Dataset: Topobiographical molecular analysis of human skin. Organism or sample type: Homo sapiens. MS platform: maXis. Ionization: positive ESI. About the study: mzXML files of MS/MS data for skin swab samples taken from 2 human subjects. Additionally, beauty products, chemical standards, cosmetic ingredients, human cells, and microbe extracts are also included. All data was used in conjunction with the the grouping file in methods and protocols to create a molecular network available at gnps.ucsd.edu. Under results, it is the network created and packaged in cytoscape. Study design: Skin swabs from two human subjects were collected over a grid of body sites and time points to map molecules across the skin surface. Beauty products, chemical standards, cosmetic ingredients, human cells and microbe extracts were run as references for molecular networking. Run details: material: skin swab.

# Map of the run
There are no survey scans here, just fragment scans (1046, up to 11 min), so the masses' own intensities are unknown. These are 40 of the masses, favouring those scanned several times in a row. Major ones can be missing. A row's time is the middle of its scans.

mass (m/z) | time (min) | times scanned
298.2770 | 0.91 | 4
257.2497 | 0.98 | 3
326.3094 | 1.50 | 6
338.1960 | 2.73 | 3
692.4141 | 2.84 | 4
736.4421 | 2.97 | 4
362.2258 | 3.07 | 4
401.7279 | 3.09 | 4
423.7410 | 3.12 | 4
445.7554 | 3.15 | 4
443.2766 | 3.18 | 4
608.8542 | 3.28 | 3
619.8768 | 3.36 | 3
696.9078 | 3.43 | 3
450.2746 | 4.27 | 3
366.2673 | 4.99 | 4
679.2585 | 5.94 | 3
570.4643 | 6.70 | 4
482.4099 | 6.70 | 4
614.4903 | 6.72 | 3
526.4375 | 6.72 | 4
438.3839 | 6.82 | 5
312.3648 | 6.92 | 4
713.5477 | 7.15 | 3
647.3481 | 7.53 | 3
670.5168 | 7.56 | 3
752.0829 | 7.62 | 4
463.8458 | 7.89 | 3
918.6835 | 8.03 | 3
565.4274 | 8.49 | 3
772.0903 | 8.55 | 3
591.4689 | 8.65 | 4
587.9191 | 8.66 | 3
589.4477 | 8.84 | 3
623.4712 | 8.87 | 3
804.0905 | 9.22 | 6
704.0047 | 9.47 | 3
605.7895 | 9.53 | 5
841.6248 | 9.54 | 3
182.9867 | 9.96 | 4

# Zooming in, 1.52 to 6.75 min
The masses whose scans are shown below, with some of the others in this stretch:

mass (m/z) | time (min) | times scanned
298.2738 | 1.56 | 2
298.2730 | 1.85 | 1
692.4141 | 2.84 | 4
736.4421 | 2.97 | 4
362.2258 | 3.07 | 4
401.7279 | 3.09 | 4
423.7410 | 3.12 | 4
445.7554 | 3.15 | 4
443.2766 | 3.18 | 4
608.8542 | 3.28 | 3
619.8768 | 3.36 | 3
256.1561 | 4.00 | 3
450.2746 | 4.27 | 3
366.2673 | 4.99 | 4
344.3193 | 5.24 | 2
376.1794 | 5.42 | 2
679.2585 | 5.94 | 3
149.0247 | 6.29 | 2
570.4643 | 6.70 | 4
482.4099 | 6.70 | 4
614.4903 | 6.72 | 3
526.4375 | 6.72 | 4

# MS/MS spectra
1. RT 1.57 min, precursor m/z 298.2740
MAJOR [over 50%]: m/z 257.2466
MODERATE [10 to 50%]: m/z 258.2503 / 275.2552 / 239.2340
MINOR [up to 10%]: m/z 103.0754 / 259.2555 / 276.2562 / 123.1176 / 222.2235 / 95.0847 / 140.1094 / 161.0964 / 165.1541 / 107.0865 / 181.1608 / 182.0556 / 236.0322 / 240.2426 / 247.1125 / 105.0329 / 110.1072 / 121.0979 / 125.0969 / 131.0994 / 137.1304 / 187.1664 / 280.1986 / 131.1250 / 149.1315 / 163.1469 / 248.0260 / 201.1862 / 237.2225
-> Composition C18H36NO2+; not identified further. Confidence 0.95.
Peak assignments:
  103.0754: C5H11O2+
  123.1176: C9H15+
  239.2340: C16H31O+ (loss of C2H5NO)
  257.2466: C16H33O2+ (loss of C2H3N)

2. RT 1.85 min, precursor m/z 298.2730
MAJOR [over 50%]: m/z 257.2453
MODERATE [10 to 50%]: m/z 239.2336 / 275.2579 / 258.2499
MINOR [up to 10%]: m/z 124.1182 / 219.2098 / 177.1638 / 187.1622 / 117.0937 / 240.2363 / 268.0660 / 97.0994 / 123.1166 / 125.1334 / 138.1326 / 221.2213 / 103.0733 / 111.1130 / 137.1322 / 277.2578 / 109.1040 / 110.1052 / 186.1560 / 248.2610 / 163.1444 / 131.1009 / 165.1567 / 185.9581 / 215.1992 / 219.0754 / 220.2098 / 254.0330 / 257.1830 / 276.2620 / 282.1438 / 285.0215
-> Composition C18H36NO2+; not identified further. Confidence 0.95.
Peak assignments:
  97.0994: C7H13+
  103.0733: C5H11O2+
  123.1166: C9H15+
  125.1334: C9H17+
  137.1322: C10H17+
  219.2098: C16H27+
  239.2336: C16H31O+ (loss of C2H5NO)
  257.2453: C16H33O2+ (loss of C2H3N)

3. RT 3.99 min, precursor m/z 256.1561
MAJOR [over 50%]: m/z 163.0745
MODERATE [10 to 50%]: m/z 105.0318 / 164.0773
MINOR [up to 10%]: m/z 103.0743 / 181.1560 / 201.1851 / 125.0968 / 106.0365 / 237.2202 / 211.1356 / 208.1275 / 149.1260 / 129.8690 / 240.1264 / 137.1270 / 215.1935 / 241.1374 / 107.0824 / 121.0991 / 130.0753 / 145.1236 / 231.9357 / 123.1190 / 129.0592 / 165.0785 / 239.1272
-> Likely formula C13H18O4 ([M+NH4]+, ion C13H22NO4+). Confidence 0.92. Likely class: Benzene and substituted derivatives.
Peak assignments:
  103.0743: C5H11O2+
  105.0318: C7H5O+
  125.0968: C8H13O+
  163.0745: C10H11O2+
  181.1560: C12H21O+ (loss of CHNO3)

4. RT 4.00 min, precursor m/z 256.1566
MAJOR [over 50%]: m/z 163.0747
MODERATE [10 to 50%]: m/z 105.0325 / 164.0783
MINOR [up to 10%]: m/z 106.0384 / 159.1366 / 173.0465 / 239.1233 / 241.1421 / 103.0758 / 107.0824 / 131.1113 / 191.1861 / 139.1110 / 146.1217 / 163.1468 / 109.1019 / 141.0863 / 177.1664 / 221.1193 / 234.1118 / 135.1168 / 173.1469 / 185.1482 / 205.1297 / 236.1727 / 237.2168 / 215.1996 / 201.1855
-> Likely formula C13H18O4 ([M+NH4]+, ion C13H22NO4+). Confidence 0.93.
Peak assignments:
  105.0325: C7H5O+
  163.0747: C10H11O2+

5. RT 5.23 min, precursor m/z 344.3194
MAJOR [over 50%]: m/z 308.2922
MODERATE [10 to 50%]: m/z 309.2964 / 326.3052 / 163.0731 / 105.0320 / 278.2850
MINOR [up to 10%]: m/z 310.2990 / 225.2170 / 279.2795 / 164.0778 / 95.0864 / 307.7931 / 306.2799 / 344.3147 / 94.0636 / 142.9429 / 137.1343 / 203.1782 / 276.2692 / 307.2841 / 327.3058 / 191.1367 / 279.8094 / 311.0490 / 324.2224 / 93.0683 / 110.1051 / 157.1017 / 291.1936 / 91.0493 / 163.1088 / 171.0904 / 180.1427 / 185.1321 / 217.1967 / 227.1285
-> Likely formula C20H41NO3 ([M+H]+, ion C20H42NO3+). Confidence 0.94.
Peak assignments:
  95.0864: C7H11+
  278.2850: C19H36N+
  308.2922: C20H38NO+ (loss of 2 H2O)
  326.3052: C20H40NO2+ (loss of H2O)
  344.3147: C20H42NO3+ (precursor)

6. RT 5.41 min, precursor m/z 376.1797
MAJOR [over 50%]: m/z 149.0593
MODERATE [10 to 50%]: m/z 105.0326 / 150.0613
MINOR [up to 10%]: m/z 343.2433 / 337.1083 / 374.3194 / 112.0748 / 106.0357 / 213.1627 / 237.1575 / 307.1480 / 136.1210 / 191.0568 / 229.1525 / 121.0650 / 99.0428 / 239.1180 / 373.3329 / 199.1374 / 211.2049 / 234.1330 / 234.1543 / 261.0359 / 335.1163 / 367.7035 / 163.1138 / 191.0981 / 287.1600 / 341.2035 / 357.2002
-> Triethylene glycol dibenzoate, O=C(OCCOCCOCCOC(=O)c1ccccc1)c1ccccc1; C20H22O6, [M+NH4]+. No standard was run. Confidence 0.92. Likely class: Benzene and substituted derivatives.
Candidates for C20H22O6 [M+NH4]+, with the chance of each:
  Triethylene glycol dibenzoate, O=C(OCCOCCOCCOC(=O)c1ccccc1)c1ccccc1, p=92%
  none of these, p=8%
Peak assignments:
  105.0326: C7H5O+ benzoyl
  149.0593: C9H9O2+

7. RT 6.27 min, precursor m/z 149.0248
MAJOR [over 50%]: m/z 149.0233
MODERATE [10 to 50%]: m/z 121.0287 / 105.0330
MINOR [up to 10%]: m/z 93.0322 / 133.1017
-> Composition C8H5O3+; not identified further. Confidence 1.00.
Peak assignments:
  93.0322: C6H5O+ (loss of C2O2)
  105.0330: C7H5O+ (loss of CO2)
  121.0287: C7H5O2+ (loss of CO)
  149.0233: C8H5O3+ (precursor)

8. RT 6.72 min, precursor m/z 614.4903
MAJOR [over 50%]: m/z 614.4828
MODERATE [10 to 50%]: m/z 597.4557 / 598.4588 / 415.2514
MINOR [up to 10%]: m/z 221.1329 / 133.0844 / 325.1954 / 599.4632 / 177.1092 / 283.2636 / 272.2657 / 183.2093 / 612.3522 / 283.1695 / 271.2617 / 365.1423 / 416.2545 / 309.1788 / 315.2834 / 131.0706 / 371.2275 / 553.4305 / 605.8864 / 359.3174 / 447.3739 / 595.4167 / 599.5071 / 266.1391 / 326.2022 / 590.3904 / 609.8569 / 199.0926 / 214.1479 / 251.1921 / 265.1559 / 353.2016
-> Likely formula C31H64O10 ([M+NH4]+, ion C31H68NO10+). Confidence 0.90.
Peak assignments:
  131.0706: C6H11O3+
  133.0844: C6H13O3+
  177.1092: C8H17O4+
  183.2093: C13H27+
  221.1329: C17H17+
  265.1559: C19H21O+
  266.1391: C14H20NO4+
  271.2617: C17H35O2+
  283.1695: C19H23O2+
  283.2636: C18H35O2+
  371.2275: C16H35O9+
  415.2514: C18H39O10+
  553.4305: C29H61O9+ (loss of C2H7NO)
  597.4557: C31H65O10+ (loss of NH3)
  614.4828: C31H68NO10+ (precursor)

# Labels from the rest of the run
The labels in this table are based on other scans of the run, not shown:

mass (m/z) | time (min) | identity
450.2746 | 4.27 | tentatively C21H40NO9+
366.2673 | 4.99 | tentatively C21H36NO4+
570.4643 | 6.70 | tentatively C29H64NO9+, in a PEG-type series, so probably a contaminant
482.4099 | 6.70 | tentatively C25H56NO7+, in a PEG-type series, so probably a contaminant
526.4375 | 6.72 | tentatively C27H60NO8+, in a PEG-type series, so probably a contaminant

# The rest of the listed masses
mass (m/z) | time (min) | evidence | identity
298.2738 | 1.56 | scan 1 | C18H36NO2+
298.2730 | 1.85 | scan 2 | C18H36NO2+
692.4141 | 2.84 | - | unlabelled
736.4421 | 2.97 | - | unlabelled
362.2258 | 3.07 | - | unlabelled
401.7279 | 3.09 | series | likely an ethoxylated polymer, in a series with steps of C2H4O
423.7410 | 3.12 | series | likely an ethoxylated polymer, in a series with steps of C2H4O
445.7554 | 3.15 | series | likely an ethoxylated polymer, in a series with steps of C2H4O
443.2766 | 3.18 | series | likely an ethoxylated polymer, in a series with steps of C2H4O
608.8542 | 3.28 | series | likely an ethoxylated polymer, in a series with steps of C2H4O
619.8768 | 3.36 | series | likely an ethoxylated polymer, in a series with steps of C2H4O
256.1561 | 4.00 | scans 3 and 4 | probably C13H18O4 [M+NH4]+
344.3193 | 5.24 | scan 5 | probably C20H41NO3 [M+H]+
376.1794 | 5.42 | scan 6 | Triethylene glycol dibenzoate, C20H22O6 [M+NH4]+, usually a lab contaminant
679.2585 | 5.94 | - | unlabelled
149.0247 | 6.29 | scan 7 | C8H5O3+
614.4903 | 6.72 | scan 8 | probably C31H64O10 [M+NH4]+, in a PEG-type series, so probably a contaminant